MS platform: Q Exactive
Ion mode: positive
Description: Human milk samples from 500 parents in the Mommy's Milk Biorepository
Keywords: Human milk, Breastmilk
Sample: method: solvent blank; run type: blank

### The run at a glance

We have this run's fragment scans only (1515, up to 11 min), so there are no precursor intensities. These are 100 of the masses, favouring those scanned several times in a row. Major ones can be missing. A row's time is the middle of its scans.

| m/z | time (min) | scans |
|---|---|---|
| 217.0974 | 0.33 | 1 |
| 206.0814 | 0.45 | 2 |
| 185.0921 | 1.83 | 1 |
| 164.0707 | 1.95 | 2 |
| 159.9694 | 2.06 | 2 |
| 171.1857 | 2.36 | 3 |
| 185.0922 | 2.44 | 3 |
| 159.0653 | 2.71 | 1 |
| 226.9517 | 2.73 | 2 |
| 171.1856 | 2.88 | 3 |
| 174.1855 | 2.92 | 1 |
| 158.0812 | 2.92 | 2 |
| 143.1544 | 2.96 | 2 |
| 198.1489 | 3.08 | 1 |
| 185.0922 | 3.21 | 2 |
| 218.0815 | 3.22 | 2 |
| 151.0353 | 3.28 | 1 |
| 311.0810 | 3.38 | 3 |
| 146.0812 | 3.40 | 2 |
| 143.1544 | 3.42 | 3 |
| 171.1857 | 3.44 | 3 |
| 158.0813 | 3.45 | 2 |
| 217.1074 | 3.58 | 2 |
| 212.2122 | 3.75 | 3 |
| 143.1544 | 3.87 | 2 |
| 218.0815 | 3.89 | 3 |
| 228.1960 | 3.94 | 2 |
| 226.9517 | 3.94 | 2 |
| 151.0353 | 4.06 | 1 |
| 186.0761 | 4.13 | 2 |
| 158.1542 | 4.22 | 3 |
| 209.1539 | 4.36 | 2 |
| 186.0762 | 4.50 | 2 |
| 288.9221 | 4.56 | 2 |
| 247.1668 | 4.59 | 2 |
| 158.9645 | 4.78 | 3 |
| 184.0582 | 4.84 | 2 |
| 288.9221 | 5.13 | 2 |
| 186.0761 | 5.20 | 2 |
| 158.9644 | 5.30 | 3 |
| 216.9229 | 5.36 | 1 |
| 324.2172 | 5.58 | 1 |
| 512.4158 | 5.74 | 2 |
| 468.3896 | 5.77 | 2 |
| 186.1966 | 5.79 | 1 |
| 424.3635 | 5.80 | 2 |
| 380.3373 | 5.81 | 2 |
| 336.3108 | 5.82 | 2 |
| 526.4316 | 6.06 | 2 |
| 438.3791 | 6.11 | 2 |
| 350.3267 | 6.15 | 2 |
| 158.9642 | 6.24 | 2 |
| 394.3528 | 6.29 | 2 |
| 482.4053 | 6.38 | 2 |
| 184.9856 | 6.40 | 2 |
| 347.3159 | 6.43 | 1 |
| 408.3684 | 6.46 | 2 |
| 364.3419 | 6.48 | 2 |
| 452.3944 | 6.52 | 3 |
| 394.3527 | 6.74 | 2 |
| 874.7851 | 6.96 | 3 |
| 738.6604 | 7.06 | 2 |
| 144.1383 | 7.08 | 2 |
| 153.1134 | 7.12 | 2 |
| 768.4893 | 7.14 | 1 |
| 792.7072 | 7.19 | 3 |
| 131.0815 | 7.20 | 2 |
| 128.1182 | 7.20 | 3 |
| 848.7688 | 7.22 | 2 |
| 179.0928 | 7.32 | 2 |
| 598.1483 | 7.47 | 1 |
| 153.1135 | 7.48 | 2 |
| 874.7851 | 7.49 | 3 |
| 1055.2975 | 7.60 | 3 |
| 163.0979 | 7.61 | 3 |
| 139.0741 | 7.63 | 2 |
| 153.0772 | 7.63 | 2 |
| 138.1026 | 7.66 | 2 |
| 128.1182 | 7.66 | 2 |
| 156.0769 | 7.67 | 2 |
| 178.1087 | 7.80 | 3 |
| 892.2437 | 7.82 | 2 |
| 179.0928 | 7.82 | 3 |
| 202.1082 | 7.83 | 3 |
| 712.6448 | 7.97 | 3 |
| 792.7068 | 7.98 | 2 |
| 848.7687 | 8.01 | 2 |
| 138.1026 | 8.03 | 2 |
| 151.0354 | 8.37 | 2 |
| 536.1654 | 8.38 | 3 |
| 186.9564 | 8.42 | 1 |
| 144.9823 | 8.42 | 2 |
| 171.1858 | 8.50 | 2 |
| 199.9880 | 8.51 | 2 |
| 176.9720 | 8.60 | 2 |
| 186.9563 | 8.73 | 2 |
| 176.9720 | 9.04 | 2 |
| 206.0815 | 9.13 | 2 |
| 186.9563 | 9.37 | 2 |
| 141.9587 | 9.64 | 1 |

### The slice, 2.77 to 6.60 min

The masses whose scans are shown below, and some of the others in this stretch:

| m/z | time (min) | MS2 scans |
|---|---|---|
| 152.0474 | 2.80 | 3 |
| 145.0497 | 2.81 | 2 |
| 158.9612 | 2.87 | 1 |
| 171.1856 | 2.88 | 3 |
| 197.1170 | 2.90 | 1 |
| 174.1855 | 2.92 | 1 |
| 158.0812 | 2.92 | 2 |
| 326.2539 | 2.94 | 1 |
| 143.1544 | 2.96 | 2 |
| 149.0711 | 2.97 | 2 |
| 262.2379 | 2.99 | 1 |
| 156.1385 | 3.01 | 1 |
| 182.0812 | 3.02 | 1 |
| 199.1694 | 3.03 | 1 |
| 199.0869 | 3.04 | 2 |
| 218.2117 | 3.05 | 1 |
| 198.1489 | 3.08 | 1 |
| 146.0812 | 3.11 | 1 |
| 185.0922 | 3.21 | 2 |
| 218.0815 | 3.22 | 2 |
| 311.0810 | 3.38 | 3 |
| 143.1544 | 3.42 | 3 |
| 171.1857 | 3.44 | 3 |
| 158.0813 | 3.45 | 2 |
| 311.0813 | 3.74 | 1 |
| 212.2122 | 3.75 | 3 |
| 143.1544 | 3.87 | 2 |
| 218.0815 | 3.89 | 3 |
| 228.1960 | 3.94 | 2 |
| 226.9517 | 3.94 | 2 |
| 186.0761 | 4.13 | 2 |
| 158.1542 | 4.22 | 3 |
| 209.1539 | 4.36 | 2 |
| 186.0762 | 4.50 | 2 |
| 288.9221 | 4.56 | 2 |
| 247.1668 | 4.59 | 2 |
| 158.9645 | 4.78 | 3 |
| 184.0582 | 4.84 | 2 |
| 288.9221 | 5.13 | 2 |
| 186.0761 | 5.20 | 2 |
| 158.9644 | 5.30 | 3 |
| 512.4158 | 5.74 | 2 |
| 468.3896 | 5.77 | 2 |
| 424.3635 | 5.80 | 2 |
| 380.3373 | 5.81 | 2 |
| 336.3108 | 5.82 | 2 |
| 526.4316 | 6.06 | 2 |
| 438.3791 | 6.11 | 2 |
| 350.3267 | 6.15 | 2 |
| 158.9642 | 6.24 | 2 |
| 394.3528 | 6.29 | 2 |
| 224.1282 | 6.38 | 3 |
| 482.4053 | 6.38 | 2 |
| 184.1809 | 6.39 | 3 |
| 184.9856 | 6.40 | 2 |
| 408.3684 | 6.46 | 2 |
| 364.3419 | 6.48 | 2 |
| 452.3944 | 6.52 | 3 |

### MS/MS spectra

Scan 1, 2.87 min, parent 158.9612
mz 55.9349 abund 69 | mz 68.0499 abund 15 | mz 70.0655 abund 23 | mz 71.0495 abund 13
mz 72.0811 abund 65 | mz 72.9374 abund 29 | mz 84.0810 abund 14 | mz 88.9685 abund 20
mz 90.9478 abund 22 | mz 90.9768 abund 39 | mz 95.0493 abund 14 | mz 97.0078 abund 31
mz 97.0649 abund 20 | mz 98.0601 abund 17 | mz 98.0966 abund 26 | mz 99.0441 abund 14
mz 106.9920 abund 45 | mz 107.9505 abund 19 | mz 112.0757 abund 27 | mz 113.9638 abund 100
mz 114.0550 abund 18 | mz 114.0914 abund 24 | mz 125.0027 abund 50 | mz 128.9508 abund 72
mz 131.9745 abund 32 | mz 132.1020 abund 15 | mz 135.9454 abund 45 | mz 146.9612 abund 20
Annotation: Reads as inorganic or metal-containing ion. Estimated probability 0.80.

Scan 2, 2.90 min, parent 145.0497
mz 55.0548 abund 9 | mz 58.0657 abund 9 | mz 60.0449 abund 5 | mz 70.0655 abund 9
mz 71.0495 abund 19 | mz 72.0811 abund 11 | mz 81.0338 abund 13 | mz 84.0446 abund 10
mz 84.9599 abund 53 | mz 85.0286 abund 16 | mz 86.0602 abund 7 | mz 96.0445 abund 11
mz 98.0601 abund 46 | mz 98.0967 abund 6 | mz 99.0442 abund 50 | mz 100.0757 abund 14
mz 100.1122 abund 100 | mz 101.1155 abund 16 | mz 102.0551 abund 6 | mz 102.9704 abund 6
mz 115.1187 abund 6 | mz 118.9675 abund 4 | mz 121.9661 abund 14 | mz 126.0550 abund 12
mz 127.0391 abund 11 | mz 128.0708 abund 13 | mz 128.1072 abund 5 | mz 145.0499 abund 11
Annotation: Ion formula C6H9O4+; adduct and structure open. A better scan would help confirm this. Much of the strong signal is not assigned to this ion.

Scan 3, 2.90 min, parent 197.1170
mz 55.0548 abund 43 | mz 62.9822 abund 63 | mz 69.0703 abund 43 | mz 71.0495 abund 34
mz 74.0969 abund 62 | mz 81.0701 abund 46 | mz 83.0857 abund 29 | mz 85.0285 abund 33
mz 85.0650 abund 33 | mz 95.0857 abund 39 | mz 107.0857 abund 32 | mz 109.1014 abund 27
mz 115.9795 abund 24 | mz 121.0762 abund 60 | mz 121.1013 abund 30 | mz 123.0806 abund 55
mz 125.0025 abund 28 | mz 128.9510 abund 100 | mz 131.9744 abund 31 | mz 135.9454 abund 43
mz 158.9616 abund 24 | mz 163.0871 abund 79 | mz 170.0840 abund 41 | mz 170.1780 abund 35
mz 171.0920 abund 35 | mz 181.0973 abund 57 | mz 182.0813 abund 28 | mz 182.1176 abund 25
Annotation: Best ion formula, uncertain: C11H17O3+. A better scan would help confirm this. Much of the strong signal is not assigned to this ion.

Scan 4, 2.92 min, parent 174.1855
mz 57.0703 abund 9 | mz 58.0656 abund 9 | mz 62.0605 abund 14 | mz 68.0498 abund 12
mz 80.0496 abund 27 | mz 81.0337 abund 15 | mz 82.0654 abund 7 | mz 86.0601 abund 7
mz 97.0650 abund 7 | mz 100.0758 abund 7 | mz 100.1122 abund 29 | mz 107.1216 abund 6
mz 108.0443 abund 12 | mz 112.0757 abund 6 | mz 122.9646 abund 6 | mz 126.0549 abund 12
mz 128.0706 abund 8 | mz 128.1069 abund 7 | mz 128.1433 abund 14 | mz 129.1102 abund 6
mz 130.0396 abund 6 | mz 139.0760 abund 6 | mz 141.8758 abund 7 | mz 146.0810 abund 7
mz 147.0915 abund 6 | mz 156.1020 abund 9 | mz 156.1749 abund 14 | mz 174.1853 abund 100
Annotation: C10H24NO+; most likely C10H23NO as [M+H]+. No structure assigned.

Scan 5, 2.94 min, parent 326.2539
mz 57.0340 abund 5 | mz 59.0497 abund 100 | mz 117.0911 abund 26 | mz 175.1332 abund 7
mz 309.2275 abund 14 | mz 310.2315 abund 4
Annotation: Likely PPG (5), CC(O)COC(C)COC(C)COC(C)COC(C)CO (C15H32O6, [M+NH4]+). Estimated probability 0.71.
Peak formulas, by exact mass:
57.0340 C3H5O+
59.0497 C3H7O+
117.0911 C6H13O2+
175.1332 C9H19O3+
309.2275 C15H33O6+ loss of NH3
Ranked candidates for C15H32O6 [M+NH4]+:
PPG (5), CC(O)COC(C)COC(C)COC(C)COC(C)CO 71%
OCCCOCCCOCCCOCCCOCCCO 9%
CC(O)COCC(C)OC(C)COCC(C)OC(C)CO 3%
other 17%

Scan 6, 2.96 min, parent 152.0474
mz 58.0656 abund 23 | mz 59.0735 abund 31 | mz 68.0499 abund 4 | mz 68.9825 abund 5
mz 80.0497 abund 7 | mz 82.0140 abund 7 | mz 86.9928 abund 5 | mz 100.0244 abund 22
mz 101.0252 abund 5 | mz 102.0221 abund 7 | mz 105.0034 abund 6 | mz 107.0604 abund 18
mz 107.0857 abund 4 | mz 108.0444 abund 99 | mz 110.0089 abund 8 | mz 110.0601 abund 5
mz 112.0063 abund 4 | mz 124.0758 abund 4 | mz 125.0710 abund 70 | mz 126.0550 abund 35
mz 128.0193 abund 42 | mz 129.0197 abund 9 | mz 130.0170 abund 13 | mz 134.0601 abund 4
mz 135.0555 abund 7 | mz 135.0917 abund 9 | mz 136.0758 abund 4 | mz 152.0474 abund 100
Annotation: Best ion formula, uncertain: C6H11KNO+. This ion alone may not settle the call. Much of the strong signal is not assigned to this ion.

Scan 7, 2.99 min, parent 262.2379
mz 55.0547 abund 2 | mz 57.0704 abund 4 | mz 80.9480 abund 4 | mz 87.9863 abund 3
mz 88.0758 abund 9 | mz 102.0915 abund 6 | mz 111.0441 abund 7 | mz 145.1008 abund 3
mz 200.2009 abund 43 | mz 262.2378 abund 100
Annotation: Tentatively 2-[2-(2-hydroxyethoxy)ethyl-octylamino]ethanol, CCCCCCCCN(CCO)CCOCCO (C14H31NO3, [M+H]+). Estimated probability 0.65.
Peak formulas, by exact mass:
55.0547 C4H7+
57.0704 C4H9+
88.0758 C4H10NO+ loss of C10H22O2
102.0915 C5H12NO+ loss of C9H20O2
200.2009 C12H26NO+ loss of C2H6O2
262.2378 C14H32NO3+ (precursor)
Ranked candidates for C14H31NO3 [M+H]+:
2-[2-(2-hydroxyethoxy)ethyl-octylamino]ethanol, CCCCCCCCN(CCO)CCOCCO 65%
other 35%

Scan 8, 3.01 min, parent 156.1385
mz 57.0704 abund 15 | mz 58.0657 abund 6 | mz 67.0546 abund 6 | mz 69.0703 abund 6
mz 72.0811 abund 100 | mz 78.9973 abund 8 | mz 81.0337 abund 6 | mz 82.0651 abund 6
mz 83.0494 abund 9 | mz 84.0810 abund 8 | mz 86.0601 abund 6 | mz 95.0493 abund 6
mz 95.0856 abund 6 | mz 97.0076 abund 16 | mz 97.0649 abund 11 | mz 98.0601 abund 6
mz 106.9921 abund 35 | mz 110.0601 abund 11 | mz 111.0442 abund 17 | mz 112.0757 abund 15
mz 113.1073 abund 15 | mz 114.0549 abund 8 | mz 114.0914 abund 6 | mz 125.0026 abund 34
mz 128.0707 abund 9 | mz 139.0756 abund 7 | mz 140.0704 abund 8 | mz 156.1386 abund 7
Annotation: C9H18NO+; most likely C9H17NO as [M+H]+. No structure assigned. Estimated probability 0.84.
Peak formulas, by exact mass:
57.0704 C4H9+ loss of C5H9NO
58.0657 C3H8N+ loss of C6H10O
67.0546 C5H7+ loss of C4H11NO
69.0703 C5H9+ loss of C4H9NO
72.0811 C4H10N+ loss of C5H8O
81.0337 C5H5O+
82.0651 C5H8N+ loss of C4H10O
83.0494 C5H7O+ loss of C4H11N
84.0810 C5H10N+ loss of C4H8O
86.0601 C4H8NO+ loss of C5H10
95.0856 C7H11+ loss of C2H7NO
97.0649 C6H9O+ loss of C3H9N
98.0601 C5H8NO+ loss of C4H10
112.0757 C6H10NO+ loss of C3H8
114.0914 C6H12NO+ loss of C3H6
156.1386 C9H18NO+ (precursor)

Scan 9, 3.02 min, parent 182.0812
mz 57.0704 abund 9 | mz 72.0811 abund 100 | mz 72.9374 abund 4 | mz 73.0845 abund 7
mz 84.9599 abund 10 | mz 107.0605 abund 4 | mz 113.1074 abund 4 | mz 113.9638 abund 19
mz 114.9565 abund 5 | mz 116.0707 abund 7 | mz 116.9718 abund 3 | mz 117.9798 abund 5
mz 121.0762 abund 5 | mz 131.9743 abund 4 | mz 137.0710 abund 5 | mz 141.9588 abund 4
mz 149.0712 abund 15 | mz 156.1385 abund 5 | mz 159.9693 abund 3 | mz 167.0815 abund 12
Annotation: Best ion formula, uncertain: C9H12NO3+. This ion alone may not settle the call.

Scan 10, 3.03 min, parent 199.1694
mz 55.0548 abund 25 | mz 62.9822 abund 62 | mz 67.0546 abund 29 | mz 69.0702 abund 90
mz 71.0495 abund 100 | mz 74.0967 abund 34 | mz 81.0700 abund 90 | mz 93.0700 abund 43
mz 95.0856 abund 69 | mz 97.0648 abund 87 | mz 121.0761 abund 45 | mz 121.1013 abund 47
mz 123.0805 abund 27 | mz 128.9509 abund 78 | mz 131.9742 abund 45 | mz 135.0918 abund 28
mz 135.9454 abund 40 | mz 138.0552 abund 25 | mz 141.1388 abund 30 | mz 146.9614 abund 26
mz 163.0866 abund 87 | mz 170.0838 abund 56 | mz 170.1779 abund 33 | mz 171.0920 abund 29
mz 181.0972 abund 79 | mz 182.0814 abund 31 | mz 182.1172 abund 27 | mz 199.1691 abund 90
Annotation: C12H23O2+; most likely C12H22O2 as [M+H]+. No structure assigned.

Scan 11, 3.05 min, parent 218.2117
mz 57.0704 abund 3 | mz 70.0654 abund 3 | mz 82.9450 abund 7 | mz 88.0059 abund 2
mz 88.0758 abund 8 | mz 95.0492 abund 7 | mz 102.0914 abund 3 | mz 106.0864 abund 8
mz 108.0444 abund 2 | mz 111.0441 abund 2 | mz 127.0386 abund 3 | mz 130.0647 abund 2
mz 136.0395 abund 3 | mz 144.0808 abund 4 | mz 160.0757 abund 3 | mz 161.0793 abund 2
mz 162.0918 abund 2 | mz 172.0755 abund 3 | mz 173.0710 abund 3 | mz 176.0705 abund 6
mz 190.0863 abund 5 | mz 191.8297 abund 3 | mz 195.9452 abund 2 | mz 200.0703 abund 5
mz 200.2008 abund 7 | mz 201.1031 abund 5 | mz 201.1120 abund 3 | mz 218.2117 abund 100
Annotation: Ion formula C12H28NO2+; adduct and structure open.

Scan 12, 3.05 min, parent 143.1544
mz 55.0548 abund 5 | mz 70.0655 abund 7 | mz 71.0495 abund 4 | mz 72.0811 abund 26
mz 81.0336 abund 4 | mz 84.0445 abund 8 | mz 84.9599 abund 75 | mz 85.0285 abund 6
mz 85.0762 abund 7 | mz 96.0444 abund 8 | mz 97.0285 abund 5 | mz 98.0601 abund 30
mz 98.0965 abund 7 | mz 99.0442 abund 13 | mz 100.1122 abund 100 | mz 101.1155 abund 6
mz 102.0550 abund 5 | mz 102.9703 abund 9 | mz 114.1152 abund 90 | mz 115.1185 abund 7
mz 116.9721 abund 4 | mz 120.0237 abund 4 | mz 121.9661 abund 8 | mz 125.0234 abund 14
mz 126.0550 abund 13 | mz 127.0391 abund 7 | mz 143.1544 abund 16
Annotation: C8H19N2+; most likely C8H18N2 as [M+H]+. No structure assigned. Estimated probability 0.81.
Peak formulas, by exact mass:
55.0548 C4H7+ loss of C4H12N2
70.0655 C4H8N+ loss of C4H11N
72.0811 C4H10N+ loss of C4H9N
85.0762 C4H9N2+ loss of C4H10
98.0965 C6H12N+ loss of C2H7N
100.1122 C6H14N+ loss of C2H5N
143.1544 C8H19N2+ (precursor)

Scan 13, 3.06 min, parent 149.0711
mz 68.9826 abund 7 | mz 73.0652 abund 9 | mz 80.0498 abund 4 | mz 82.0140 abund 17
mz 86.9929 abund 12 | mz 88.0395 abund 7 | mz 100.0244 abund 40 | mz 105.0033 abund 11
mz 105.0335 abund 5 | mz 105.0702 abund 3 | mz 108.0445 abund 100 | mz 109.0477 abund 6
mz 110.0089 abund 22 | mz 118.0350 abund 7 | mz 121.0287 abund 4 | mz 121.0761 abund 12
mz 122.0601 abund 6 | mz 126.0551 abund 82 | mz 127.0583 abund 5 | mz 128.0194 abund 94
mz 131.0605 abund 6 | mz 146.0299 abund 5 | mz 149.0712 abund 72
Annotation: Best ion formula, uncertain: C8H9N2O+. A better scan would help confirm this. Much of the strong signal is not assigned to this ion.

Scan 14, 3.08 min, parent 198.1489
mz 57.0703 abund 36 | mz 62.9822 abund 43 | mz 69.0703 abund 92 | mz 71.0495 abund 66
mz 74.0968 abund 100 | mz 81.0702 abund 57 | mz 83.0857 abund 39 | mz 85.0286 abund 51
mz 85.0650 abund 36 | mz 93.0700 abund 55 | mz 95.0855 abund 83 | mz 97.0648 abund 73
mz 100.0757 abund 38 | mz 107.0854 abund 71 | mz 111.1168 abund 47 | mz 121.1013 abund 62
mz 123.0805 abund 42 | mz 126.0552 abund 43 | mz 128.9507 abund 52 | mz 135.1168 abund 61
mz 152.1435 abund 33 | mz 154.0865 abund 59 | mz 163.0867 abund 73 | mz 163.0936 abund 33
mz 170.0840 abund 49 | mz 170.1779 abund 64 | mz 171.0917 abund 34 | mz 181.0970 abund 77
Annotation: Best ion formula, uncertain: C11H20NO2+. Estimated probability 0.81.
Peak formulas, by exact mass:
57.0703 C4H9+ loss of C7H11NO2
69.0703 C5H9+ loss of C6H11NO2
71.0495 C4H7O+ loss of C7H13NO
74.0968 C4H12N+ loss of C7H8O2
81.0702 C6H9+ loss of C5H11NO2
83.0857 C6H11+ loss of C5H9NO2
85.0286 C4H5O2+ loss of C7H15N
85.0650 C5H9O+ loss of C6H11NO
93.0700 C7H9+ loss of C4H11NO2
95.0855 C7H11+ loss of C4H9NO2
97.0648 C6H9O+ loss of C5H11NO
100.0757 C5H10NO+ loss of C6H10O
107.0854 C8H11+ loss of C3H9NO2
111.1168 C8H15+ loss of C3H5NO2
121.1013 C9H13+ loss of C2H7NO2
123.0805 C8H11O+ loss of C3H9NO
126.0552 C6H8NO2+ loss of C5H12
135.1168 C10H15+ loss of CH5NO2
152.1435 C10H18N+ loss of CH2O2
154.0865 C8H12NO2+ loss of C3H8

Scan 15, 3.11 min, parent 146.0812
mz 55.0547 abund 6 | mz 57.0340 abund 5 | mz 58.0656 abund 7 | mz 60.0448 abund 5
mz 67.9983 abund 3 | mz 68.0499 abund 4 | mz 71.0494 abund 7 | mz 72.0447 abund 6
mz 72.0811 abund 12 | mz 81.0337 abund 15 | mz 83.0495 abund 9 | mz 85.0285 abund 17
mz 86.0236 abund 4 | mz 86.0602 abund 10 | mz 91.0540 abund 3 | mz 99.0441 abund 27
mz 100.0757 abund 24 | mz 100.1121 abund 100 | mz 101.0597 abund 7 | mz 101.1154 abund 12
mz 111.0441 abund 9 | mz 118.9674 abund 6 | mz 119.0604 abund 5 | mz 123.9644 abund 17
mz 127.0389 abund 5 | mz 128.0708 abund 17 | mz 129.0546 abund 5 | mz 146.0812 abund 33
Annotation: Ion formula C6H12NO3+; adduct and structure open.

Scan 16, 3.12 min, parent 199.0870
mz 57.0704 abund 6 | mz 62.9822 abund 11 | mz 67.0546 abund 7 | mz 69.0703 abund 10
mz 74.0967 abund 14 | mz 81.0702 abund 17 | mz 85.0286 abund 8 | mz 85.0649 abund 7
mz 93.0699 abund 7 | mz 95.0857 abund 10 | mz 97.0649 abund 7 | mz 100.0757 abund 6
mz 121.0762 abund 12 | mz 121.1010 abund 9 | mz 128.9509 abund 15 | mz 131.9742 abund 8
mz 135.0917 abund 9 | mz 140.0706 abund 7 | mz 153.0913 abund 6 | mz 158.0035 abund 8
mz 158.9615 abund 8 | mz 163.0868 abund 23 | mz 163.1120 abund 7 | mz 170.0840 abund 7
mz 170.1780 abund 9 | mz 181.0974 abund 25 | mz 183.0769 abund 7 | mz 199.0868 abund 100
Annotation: Best ion formula, uncertain: C12H11N2O+. A better scan would help confirm this.

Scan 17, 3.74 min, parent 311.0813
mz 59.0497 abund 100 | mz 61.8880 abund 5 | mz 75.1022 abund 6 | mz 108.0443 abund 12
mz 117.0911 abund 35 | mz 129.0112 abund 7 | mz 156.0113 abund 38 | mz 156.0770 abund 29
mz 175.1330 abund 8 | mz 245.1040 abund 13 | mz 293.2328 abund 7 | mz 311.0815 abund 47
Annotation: C12H15N4O4S+; most likely C12H14N4O4S as [M+H]+. No structure assigned. Estimated probability 1.00.
Peak formulas, by exact mass:
59.0497 C3H7O+
108.0443 C6H6NO+
129.0112 C4H5N2OS+ loss of C8H10N2O3
156.0113 C6H6NO2S+ loss of C6H9N3O2
156.0770 C6H10N3O2+ loss of C6H5NO2S
245.1040 C12H13N4O2+ loss of H2O2S
311.0815 C12H15N4O4S+ (precursor)
Ranked candidates for C12H14N4O4S [M+H]+:
Sulfadimethoxine, COc1cc(NS(=O)(=O)c2ccc(N)cc2)nc(OC)n1 22%
sulphamoprine, COc1cc(OC)nc(NS(=O)(=O)c2ccc(N)cc2)n1 12%
Sulfadoxine, COc1ncnc(NS(=O)(=O)c2ccc(N)cc2)c1OC 7%
other 59%

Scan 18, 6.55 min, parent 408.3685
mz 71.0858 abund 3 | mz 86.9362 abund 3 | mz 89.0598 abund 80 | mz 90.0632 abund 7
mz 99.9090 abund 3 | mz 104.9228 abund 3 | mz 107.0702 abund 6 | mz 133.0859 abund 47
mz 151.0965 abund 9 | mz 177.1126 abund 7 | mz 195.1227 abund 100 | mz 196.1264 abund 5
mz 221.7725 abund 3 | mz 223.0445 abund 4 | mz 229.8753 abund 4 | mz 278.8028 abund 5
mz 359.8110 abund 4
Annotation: Tentatively 2-[2-[2-(2-tetradecoxyethoxy)ethoxy]ethoxy]ethanol, CCCCCCCCCCCCCCOCCOCCOCCOCCO or a related isomer (C22H46O5, [M+NH4]+). Estimated probability 0.63.
Peak formulas, by exact mass:
107.0702 C4H11O3+
151.0965 C6H15O4+
195.1227 C8H19O5+

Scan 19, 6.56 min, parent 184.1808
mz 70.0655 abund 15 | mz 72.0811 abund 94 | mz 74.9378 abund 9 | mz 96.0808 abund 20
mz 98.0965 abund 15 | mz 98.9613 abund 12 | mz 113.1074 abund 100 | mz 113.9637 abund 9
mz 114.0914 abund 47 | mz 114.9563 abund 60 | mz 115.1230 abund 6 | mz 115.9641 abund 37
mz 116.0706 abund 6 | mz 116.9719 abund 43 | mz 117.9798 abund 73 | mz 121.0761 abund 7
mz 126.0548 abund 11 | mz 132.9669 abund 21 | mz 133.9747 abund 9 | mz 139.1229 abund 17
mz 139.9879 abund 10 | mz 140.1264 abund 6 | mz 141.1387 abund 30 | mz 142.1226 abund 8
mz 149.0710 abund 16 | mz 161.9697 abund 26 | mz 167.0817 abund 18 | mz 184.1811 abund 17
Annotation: Best ion formula, uncertain: C10H22N3+. Much of the strong signal is not assigned to this ion.

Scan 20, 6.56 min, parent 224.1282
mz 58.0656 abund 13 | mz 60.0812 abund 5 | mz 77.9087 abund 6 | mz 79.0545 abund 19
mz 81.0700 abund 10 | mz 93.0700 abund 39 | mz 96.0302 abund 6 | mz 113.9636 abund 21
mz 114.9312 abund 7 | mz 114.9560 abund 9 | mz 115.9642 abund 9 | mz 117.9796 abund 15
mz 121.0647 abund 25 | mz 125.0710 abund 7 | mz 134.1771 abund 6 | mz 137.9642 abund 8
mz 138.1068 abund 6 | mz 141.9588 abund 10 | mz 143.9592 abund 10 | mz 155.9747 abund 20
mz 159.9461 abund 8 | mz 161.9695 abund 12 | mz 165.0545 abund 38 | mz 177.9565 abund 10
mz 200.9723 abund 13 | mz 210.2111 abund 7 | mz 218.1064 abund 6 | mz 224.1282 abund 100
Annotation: Ion formula C12H18NO3+; adduct and structure open.

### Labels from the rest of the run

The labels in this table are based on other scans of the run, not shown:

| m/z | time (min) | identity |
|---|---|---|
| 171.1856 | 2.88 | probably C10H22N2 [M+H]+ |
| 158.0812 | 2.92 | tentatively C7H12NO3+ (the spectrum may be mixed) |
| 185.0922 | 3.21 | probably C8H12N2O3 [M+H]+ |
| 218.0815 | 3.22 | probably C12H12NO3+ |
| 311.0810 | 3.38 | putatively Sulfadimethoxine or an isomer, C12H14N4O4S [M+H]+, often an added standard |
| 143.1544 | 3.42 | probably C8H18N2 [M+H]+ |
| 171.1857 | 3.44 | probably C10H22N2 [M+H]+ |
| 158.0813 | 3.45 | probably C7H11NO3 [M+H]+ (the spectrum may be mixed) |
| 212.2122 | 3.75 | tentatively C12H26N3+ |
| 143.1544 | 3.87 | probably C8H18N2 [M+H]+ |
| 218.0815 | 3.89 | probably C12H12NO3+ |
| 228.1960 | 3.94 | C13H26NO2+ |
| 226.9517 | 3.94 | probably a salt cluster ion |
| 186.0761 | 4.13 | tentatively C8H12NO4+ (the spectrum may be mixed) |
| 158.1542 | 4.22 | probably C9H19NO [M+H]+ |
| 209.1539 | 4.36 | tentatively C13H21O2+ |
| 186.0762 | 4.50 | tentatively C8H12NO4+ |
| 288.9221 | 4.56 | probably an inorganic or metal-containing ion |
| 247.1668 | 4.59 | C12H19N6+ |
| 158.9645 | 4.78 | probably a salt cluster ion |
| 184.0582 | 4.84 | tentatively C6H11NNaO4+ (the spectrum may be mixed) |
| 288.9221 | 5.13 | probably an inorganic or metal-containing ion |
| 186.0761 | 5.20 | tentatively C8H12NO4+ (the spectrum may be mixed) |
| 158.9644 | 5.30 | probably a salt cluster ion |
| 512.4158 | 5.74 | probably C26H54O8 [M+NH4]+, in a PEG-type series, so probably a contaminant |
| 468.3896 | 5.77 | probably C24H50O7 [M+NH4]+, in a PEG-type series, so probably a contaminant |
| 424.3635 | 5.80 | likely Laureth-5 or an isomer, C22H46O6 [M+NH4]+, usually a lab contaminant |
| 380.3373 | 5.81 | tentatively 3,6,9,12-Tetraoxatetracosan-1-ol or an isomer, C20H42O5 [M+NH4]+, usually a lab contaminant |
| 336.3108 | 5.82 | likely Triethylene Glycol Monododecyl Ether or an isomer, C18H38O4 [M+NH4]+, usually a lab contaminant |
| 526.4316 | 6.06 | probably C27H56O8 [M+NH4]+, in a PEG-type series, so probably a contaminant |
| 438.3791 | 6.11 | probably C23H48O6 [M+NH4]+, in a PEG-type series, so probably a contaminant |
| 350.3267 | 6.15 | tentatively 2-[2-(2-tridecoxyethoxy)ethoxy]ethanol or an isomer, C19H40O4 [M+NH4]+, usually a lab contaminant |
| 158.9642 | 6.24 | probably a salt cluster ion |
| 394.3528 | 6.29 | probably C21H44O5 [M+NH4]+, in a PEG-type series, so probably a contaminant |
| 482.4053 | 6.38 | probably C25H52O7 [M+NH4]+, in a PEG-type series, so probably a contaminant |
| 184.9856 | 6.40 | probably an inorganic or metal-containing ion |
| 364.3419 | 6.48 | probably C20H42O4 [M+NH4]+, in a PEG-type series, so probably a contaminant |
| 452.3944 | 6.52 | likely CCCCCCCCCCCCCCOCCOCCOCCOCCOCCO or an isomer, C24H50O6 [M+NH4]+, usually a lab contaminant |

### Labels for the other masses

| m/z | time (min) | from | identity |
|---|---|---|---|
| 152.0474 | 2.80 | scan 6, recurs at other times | tentatively C6H11KNO+ (the spectrum may be mixed) (perhaps background, or a peak's tail) |
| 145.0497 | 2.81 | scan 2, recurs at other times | probably C6H9O4+ (the spectrum may be mixed) (perhaps background, or a peak's tail) |
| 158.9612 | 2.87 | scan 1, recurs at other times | probably an inorganic or metal-containing ion (perhaps background, or a peak's tail) |
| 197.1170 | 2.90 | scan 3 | tentatively C11H17O3+ (the spectrum may be mixed) |
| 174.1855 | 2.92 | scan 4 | probably C10H23NO [M+H]+ |
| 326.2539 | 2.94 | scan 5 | likely PPG (5), C15H32O6 [M+NH4]+, usually a lab contaminant |
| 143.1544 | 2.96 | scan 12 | probably C8H18N2 [M+H]+ |
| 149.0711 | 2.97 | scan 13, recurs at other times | tentatively C8H9N2O+ (the spectrum may be mixed) (perhaps background, or a peak's tail) |
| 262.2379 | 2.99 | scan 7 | tentatively 2-[2-(2-hydroxyethoxy)ethyl-octylamino]ethanol, C14H31NO3 [M+H]+, usually a lab contaminant |
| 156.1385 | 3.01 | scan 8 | probably C9H17NO [M+H]+ |
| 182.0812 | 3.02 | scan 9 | tentatively C9H12NO3+ |
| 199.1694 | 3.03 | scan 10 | probably C12H22O2 [M+H]+ |
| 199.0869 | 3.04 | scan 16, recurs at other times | tentatively C12H11N2O+ (perhaps background, or a peak's tail) |
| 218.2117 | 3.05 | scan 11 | probably C12H28NO2+ |
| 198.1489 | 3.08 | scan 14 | tentatively C11H20NO2+ |
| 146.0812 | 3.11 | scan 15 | probably C6H12NO3+ |
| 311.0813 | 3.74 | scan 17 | probably C12H14N4O4S [M+H]+ |
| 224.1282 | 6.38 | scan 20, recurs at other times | probably C12H18NO3+ (perhaps background, or a peak's tail) |
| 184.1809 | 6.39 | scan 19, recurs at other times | tentatively C10H22N3+ (the spectrum may be mixed) (perhaps background, or a peak's tail) |
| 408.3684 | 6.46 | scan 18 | tentatively 2-[2-[2-(2-tetradecoxyethoxy)ethoxy]ethoxy]ethanol or an isomer, C22H46O5 [M+NH4]+, usually a lab contaminant |